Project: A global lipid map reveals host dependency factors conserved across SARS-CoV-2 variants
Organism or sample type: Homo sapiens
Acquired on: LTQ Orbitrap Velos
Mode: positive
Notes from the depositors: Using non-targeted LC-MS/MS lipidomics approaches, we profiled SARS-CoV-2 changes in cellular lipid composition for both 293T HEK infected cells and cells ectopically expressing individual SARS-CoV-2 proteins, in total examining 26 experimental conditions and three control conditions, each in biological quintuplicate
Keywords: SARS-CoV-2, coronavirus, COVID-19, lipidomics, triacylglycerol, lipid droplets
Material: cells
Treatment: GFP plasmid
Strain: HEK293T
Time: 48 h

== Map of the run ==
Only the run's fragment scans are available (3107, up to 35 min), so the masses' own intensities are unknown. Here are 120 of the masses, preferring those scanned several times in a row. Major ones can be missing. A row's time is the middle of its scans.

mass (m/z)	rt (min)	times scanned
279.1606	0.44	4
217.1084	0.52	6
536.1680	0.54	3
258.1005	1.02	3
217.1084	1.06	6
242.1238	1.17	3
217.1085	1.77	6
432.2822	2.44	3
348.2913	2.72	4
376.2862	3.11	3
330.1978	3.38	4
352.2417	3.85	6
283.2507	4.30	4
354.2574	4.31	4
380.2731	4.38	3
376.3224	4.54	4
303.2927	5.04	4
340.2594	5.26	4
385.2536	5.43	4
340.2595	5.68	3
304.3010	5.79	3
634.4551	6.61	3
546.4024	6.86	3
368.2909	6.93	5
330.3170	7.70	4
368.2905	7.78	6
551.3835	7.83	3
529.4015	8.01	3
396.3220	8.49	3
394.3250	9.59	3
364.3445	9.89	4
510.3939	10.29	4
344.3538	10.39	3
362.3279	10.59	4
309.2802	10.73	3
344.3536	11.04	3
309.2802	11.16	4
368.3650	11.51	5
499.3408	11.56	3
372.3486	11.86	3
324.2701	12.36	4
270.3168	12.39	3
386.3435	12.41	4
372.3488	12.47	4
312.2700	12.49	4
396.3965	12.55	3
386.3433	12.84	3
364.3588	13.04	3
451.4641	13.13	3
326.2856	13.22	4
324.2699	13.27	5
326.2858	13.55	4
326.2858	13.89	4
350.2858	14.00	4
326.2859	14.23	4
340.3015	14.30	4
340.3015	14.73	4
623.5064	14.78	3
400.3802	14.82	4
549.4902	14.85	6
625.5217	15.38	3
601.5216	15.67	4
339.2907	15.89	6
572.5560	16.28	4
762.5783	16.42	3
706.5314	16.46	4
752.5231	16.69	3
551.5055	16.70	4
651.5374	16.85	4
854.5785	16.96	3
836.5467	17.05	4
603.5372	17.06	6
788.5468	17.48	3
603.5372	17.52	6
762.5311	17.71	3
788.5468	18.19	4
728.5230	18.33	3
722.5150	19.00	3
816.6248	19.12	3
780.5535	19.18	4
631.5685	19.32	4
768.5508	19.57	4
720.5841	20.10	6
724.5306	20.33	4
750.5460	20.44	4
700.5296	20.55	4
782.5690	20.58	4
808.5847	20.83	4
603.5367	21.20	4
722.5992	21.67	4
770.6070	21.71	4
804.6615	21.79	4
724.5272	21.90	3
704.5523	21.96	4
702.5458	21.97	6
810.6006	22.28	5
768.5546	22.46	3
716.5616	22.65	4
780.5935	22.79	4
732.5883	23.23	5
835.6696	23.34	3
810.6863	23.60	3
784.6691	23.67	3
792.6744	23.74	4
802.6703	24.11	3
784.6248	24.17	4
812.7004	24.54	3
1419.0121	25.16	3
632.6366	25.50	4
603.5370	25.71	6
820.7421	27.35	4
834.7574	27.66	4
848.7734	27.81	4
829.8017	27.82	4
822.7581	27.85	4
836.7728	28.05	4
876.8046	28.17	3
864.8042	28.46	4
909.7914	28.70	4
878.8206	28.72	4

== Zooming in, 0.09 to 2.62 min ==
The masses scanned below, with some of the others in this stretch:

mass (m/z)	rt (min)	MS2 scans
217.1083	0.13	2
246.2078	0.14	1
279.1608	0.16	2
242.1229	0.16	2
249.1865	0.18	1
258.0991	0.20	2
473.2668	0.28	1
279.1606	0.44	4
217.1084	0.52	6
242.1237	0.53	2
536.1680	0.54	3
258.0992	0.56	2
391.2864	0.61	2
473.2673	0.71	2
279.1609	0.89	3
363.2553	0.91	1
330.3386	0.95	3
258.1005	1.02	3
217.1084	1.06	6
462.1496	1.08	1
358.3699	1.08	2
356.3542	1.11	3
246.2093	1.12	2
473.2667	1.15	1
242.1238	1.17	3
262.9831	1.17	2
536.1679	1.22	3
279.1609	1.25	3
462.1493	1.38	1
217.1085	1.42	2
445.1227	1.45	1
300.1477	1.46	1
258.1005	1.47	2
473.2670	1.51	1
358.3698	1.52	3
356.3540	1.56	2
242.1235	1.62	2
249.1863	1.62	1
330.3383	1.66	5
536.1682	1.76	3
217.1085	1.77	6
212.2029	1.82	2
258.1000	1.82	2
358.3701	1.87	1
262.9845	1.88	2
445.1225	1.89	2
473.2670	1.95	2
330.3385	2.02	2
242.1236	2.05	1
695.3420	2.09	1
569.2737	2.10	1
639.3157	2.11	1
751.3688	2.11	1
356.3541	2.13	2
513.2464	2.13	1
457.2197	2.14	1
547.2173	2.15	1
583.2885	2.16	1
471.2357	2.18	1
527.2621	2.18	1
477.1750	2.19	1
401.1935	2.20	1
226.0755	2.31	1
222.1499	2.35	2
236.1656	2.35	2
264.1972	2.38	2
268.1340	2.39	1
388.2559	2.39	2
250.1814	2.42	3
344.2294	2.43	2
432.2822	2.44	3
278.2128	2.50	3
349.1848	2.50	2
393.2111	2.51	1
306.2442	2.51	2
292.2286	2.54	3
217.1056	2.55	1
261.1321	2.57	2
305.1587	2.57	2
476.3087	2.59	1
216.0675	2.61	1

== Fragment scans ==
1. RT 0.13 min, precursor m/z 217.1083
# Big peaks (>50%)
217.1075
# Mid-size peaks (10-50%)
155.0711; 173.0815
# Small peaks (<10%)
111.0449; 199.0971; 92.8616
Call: Formula only (level 4): C10H16O5, [M+H]+.
Annotated peaks: 111.0449 = C6H7O2+ | 155.0711 = C8H11O3+ (C2H6O2 lost) | 173.0815 = C8H13O4+ (C2H4O lost) | 199.0971 = C10H15O4+ (H2O lost) | 217.1075 = precursor

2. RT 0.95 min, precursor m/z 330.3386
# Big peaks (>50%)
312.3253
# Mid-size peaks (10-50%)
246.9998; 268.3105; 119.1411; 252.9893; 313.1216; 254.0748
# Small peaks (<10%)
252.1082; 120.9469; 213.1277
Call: Ion formula probably C20H44NO2+. This scan alone may not settle the call.

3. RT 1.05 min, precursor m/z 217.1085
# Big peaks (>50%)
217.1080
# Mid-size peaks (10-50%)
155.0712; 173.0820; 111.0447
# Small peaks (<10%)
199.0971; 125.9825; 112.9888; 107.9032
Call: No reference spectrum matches. Candidate ion formulas, none certain: C10H17O5+, score 0.81. Top candidate: [M+H]+ of C10H16O5. If C10H17O5+: assigned product ions: 199.0971 C10H15O4+, 173.0820 C8H13O4+, 155.0712 C8H11O3+, 111.0447 C6H7O2+. Neutral losses: H2O to 199.0971.

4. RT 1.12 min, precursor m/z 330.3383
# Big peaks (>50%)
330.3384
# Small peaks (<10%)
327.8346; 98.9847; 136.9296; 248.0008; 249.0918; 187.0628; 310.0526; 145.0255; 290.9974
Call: Ion formula probably C20H44NO2+.

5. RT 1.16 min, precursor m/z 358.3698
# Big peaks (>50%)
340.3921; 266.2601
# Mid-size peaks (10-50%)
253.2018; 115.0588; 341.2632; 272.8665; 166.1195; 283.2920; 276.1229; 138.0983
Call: Ion formula probably C22H48NO2+. This scan alone may not settle the call. Much of the strong signal is not assigned to this ion.

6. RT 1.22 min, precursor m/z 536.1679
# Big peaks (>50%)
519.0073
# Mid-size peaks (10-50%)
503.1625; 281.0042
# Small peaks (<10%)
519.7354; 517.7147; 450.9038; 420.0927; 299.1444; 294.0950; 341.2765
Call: Likely siloxane background ion. This scan alone may not settle the call. Estimated probability 0.93.

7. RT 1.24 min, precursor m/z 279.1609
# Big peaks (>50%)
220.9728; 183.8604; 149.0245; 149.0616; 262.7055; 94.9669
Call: Ion formula probably C16H23O4+. This scan alone may not settle the call.

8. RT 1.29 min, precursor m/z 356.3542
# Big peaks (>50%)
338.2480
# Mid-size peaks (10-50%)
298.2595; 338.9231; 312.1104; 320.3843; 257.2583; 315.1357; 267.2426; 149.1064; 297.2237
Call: Ion formula probably C22H46NO2+. This scan alone may not settle the call. Much of the strong signal is not assigned to this ion.

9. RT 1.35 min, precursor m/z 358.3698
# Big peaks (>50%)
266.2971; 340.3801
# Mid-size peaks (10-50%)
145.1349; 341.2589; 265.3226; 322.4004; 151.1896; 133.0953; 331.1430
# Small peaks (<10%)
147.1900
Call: Ion formula C22H48NO2+; adduct and structure open. Much of the strong signal is not assigned to this ion.

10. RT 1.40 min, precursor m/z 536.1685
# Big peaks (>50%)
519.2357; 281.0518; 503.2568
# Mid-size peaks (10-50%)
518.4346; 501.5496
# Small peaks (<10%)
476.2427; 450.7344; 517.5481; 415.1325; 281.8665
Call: Likely siloxane background ion. This scan alone may not settle the call. Estimated probability 0.93.

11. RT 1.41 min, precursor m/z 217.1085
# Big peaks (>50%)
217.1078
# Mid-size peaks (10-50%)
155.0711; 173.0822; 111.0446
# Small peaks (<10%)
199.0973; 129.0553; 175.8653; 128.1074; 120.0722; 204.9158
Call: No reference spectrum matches. Candidate ion formulas, none certain: C10H17O5+, score 0.80. Top candidate: [M+H]+ of C10H16O5. If C10H17O5+: assigned product ions: 199.0973 C10H15O4+, 173.0822 C8H13O4+, 155.0711 C8H11O3+, 129.0553 C6H9O3+, 111.0446 C6H7O2+. Neutral losses: H2O to 199.0973.

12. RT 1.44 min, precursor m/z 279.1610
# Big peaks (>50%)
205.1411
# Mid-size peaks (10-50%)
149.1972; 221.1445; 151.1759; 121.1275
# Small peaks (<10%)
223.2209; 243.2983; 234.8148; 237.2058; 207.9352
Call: Ion formula probably C16H23O4+. This scan alone may not settle the call. Much of the strong signal is not assigned to this ion.

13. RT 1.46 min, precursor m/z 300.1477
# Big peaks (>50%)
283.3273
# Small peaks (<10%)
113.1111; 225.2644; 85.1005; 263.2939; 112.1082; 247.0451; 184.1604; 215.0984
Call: Ion formula probably C14H23ClN3O2+. This scan alone may not settle the call. Much of the strong signal is not assigned to this ion.

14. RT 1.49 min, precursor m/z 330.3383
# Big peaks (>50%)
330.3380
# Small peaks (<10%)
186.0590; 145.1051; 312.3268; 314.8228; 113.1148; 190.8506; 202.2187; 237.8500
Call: Ion formula probably C20H44NO2+.

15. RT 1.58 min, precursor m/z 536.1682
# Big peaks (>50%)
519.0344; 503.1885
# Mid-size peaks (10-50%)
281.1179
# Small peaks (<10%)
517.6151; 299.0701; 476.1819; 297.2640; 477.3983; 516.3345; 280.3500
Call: Likely siloxane background ion. This scan alone may not settle the call. Estimated probability 0.93.

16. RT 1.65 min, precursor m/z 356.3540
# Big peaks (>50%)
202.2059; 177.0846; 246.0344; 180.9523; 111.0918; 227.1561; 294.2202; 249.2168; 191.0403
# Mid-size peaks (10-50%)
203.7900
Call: Ion formula probably C22H46NO2+. Much of the strong signal is not assigned to this ion.

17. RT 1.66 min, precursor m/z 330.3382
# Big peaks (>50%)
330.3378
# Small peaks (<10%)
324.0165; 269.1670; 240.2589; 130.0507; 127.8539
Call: Ion formula probably C20H44NO2+.

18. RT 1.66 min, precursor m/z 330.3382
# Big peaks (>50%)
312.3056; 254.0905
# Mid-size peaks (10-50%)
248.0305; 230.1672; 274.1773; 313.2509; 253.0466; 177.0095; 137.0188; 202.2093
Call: Ion formula probably C20H44NO2+. Much of the strong signal is not assigned to this ion.

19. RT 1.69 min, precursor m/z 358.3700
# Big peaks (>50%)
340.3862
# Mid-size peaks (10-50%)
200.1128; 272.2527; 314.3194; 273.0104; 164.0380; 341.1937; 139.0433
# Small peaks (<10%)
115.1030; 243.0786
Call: Ion formula probably C22H48NO2+. This scan alone may not settle the call. Much of the strong signal is not assigned to this ion.

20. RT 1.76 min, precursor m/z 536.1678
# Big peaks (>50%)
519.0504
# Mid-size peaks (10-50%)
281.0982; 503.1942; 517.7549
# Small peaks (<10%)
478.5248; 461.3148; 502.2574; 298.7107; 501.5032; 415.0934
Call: Likely siloxane background ion. This scan alone may not settle the call. Estimated probability 0.93.

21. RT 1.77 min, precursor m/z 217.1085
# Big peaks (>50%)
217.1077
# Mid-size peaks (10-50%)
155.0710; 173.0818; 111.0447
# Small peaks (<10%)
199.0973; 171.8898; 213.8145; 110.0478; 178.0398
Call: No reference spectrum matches. Candidate ion formulas, none certain: C10H17O5+, score 0.79. Top candidate: [M+H]+ of C10H16O5. If C10H17O5+: fragment formulas: 199.0973 C10H15O4+, 173.0818 C8H13O4+, 155.0710 C8H11O3+, 111.0447 C6H7O2+. Neutral losses: H2O to 199.0973.

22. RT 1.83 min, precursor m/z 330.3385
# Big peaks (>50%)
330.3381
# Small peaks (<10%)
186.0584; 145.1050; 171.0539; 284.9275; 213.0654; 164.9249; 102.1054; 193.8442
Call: Ion formula C20H44NO2+; adduct and structure open. This scan alone may not settle the call.

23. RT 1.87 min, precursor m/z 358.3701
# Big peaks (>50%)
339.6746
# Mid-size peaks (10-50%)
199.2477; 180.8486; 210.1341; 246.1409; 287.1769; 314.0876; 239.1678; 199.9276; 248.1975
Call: Ion formula probably C22H48NO2+. This scan alone may not settle the call. Much of the strong signal is not assigned to this ion.

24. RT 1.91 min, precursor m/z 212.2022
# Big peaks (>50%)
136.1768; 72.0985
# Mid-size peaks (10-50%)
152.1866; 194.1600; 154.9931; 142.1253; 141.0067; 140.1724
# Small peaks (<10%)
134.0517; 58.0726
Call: Ion formula C13H26NO+; adduct and structure open. This scan alone may not settle the call. Much of the strong signal is not assigned to this ion.

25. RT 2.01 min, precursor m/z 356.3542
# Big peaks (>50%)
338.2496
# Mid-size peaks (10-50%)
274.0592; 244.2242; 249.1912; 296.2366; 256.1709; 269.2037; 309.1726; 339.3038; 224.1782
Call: Ion formula probably C22H46NO2+. This scan alone may not settle the call. Much of the strong signal is not assigned to this ion.

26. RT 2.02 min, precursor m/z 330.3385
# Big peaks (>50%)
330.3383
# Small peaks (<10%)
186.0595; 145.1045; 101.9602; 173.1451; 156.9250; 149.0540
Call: Ion formula C20H44NO2+; adduct and structure open. This scan alone may not settle the call.

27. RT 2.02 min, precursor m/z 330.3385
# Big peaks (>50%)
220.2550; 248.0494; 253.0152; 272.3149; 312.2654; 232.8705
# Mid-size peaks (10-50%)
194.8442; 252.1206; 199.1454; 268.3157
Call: Ion formula probably C20H44NO2+. This scan alone may not settle the call. Much of the strong signal is not assigned to this ion.

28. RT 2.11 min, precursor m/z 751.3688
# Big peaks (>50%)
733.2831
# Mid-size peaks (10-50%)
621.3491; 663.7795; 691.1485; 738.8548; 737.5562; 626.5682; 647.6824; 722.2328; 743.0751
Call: Ion formula probably C40H56NaO12+. Much of the strong signal is not assigned to this ion.

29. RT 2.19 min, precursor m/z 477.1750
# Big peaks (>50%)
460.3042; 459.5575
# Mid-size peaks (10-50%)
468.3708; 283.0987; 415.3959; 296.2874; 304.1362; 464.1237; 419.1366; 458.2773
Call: Ion formula probably C22H30NaO10+. Much of the strong signal is not assigned to this ion.

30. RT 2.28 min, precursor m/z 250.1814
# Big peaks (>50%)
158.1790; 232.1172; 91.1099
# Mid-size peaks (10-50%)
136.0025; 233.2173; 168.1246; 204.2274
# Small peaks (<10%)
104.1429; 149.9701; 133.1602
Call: Ion formula probably C15H24NO2+. This scan alone may not settle the call. Much of the strong signal is not assigned to this ion.

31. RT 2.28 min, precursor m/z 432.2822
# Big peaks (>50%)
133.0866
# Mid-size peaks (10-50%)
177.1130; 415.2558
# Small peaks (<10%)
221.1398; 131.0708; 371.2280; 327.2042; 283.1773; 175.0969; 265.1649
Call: Best structure, with high confidence: Nonaethylene glycol, OCCOCCOCCOCCOCCOCCOCCOCCOCCO (C18H38O10, [M+NH4]+). Estimated probability 0.92. Likely class: Organooxygen compounds.
Structure candidates for C18H38O10 [M+NH4]+, most likely first: Nonaethylene glycol, OCCOCCOCCOCCOCCOCCOCCOCCOCCO: 0.92 | none of these: 0.08
Annotated peaks: 133.0866 = C6H13O3+ (*CCOCCOCCO) | 177.1130 = C8H17O4+ (*CCOCCOCCOCCO) | 221.1398 = C10H21O5+ (*CCOCCOCCOCCOCCO) | 415.2558 = C18H39O10+ (NH3 lost)

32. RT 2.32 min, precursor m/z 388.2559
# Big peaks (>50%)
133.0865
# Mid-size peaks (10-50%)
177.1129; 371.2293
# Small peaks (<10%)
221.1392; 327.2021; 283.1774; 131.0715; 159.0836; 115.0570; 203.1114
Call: Best structure, with high confidence: Octaethylene glycol, OCCOCCOCCOCCOCCOCCOCCOCCO (C16H34O9, [M+NH4]+). Estimated probability 0.92. Likely class: Organooxygen compounds.
Structure candidates for C16H34O9 [M+NH4]+, most likely first: Octaethylene glycol, OCCOCCOCCOCCOCCOCCOCCOCCO: 0.92 | none of these: 0.08
Annotated peaks: 133.0865 = C6H13O3+ (*CCOCCOCCO) | 177.1129 = C8H17O4+ (*CCOCCOCCOCCO) | 327.2021 = C14H31O8+ (*OCCOCCOCCOCCOCCOCCOCCO) | 371.2293 = C16H35O9+ (NH3 lost)

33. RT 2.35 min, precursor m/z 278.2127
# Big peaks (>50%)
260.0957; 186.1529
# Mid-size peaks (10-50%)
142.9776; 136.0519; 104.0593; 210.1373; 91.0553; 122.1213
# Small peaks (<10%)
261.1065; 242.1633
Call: Ion formula probably C17H28NO2+. Much of the strong signal is not assigned to this ion.

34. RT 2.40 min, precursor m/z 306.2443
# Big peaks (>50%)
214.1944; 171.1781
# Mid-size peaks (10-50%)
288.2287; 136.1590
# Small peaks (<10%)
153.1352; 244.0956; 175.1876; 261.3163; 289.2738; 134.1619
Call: Ion formula probably C19H32NO2+. Much of the strong signal is not assigned to this ion.

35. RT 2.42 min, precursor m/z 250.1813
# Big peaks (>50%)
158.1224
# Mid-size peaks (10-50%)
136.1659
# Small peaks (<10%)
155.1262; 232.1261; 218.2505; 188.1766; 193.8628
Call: Ion formula probably C15H24NO2+. Much of the strong signal is not assigned to this ion.

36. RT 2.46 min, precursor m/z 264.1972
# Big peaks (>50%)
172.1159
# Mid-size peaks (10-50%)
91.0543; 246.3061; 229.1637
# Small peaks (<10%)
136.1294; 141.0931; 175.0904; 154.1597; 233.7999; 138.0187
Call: Ion formula probably C16H26NO2+. Much of the strong signal is not assigned to this ion.

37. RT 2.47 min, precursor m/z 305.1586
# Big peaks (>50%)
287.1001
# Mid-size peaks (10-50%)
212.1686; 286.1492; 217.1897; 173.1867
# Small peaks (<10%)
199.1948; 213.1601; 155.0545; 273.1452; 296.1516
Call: Ion formula C12H26NaO7+; adduct and structure open. This ion alone may not settle the call. Much of the strong signal is not assigned to this ion.

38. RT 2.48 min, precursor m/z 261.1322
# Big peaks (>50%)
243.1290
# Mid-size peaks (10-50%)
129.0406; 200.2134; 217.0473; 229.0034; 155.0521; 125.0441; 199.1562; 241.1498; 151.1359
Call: Ion formula probably C10H22NaO6+. This scan alone may not settle the call. Much of the strong signal is not assigned to this ion.

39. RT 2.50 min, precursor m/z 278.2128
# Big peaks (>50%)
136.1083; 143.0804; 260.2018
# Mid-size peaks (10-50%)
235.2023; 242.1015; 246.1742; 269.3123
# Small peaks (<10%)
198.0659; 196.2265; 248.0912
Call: Ion formula probably C17H28NO2+. Much of the strong signal is not assigned to this ion.

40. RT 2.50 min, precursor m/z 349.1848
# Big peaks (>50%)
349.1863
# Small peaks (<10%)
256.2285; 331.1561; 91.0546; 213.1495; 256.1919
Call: Ion formula probably C14H30NaO8+. This ion alone may not settle the call.

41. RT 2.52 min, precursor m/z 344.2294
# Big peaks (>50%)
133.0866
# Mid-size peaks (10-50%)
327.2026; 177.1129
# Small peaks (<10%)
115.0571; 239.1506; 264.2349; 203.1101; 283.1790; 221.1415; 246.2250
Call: Best structure, with high confidence: heptaethylene glycol, OCCOCCOCCOCCOCCOCCOCCO (C14H30O8, [M+NH4]+). Estimated probability 0.98. Likely class: Organooxygen compounds.
Structure candidates for C14H30O8 [M+NH4]+, most likely first: heptaethylene glycol, OCCOCCOCCOCCOCCOCCOCCO: 0.98 | none of these: 0.02
Annotated peaks: 133.0866 = C6H13O3+ (*CCOCCOCCO) | 177.1129 = C8H17O4+ (*CCOCCOCCOCCO) | 239.1506 = C10H23O6+ (*OCCOCCOCCOCCOCCO) | 327.2026 = C14H31O8+ (NH3 lost)

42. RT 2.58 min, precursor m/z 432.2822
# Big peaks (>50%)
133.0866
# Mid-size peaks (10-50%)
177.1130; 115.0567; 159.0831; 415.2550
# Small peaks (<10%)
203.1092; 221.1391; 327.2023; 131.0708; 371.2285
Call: Likely Nonaethylene glycol, OCCOCCOCCOCCOCCOCCOCCOCCOCCO (C18H38O10, [M+NH4]+). Estimated probability 0.90. Likely class: Organooxygen compounds.
Structure candidates for C18H38O10 [M+NH4]+, most likely first: Nonaethylene glycol, OCCOCCOCCOCCOCCOCCOCCOCCOCCO: 0.90 | none of these: 0.10
Annotated peaks: 133.0866 = C6H13O3+ (*CCOCCOCCO) | 177.1130 = C8H17O4+ (*CCOCCOCCOCCO) | 221.1391 = C10H21O5+ (*CCOCCOCCOCCOCCO) | 415.2550 = C18H39O10+ (NH3 lost)

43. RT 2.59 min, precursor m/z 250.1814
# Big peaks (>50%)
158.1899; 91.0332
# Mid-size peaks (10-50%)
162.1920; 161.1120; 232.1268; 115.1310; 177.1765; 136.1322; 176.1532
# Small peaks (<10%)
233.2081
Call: Ion formula probably C15H24NO2+. This scan alone may not settle the call. Much of the strong signal is not assigned to this ion.

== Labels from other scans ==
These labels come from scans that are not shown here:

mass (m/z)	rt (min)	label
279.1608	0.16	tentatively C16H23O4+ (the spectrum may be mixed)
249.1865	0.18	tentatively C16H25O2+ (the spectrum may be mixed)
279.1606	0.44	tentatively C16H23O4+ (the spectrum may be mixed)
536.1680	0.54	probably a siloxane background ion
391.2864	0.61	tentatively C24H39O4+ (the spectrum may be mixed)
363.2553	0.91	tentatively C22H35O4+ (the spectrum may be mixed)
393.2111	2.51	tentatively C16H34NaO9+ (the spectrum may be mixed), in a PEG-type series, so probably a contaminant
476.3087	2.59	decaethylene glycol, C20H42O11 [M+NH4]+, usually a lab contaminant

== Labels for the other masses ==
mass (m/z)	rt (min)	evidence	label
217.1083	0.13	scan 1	probably C10H16O5 [M+H]+
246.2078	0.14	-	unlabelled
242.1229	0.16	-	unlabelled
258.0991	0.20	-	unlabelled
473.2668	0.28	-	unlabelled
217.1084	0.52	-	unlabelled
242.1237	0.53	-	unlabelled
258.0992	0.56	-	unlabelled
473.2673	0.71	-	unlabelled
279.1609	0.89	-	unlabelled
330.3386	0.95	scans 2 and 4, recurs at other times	tentatively C20H44NO2+ (perhaps background, or a peak's tail)
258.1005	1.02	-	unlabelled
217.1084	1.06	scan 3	unlabelled
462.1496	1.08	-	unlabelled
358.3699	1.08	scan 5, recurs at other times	tentatively C22H48NO2+ (the spectrum may be mixed) (perhaps background, or a peak's tail)
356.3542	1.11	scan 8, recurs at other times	tentatively C22H46NO2+ (the spectrum may be mixed) (perhaps background, or a peak's tail)
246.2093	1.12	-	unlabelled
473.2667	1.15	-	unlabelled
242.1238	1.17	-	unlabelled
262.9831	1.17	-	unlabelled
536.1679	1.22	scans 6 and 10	probably a siloxane background ion
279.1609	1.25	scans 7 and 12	tentatively C16H23O4+
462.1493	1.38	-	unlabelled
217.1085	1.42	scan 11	unlabelled
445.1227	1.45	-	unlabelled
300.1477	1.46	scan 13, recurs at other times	tentatively C14H23ClN3O2+ (the spectrum may be mixed) (perhaps background, or a peak's tail)
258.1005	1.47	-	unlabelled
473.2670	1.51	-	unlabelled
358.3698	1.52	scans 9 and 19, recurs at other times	probably C22H48NO2+ (the spectrum may be mixed) (perhaps background, or a peak's tail)
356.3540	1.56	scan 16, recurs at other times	tentatively C22H46NO2+ (the spectrum may be mixed) (perhaps background, or a peak's tail)
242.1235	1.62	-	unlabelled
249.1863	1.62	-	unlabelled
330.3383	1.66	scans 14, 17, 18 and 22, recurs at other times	tentatively C20H44NO2+ (perhaps background, or a peak's tail)
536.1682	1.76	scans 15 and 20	probably a siloxane background ion
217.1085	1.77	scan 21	unlabelled
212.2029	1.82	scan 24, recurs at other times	probably C13H26NO+ (the spectrum may be mixed) (perhaps background, or a peak's tail)
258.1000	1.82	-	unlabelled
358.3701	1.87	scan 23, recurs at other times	tentatively C22H48NO2+ (the spectrum may be mixed) (perhaps background, or a peak's tail)
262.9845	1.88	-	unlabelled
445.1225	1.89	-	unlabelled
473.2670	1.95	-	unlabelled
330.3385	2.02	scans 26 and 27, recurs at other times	probably C20H44NO2+ (perhaps background, or a peak's tail)
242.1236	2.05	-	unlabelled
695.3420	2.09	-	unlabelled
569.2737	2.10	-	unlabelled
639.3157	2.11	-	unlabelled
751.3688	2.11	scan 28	tentatively C40H56NaO12+ (the spectrum may be mixed)
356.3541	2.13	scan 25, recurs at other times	tentatively C22H46NO2+ (the spectrum may be mixed) (perhaps background, or a peak's tail)
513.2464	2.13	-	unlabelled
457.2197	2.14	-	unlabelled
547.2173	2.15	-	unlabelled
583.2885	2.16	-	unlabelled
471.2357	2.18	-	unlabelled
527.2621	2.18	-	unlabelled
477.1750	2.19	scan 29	tentatively C22H30NaO10+ (the spectrum may be mixed)
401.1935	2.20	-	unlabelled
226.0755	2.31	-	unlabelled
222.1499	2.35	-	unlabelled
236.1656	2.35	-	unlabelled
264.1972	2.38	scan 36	tentatively C16H26NO2+ (the spectrum may be mixed)
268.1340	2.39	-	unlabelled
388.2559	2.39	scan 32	Octaethylene glycol, C16H34O9 [M+NH4]+, usually a lab contaminant
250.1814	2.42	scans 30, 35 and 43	tentatively C15H24NO2+ (the spectrum may be mixed)
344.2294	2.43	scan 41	heptaethylene glycol, C14H30O8 [M+NH4]+, usually a lab contaminant
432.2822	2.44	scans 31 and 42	Nonaethylene glycol, C18H38O10 [M+NH4]+, usually a lab contaminant
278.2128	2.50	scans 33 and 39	tentatively C17H28NO2+ (the spectrum may be mixed)
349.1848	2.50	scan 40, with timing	probably [M+Na]+ of the molecule that gives 344.2294 (heptaethylene glycol), usually a lab contaminant
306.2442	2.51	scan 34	tentatively C19H32NO2+ (the spectrum may be mixed)
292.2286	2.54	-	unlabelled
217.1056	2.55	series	likely a PEG-type polymer or detergent, one of a series 44.026 Da apart in neutral mass
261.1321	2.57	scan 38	tentatively C10H22NaO6+ (the spectrum may be mixed), in a PEG-type series, so probably a contaminant
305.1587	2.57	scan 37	probably C12H26NaO7+ (the spectrum may be mixed), in a PEG-type series, so probably a contaminant
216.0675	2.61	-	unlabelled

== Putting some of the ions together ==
- At 2.43 min, 2 masses probably come from one molecule, heptaethylene glycol (C14H30O8), usually a lab contaminant: 344.2294 [M+NH4]+ and 349.1848 [M+Na]+.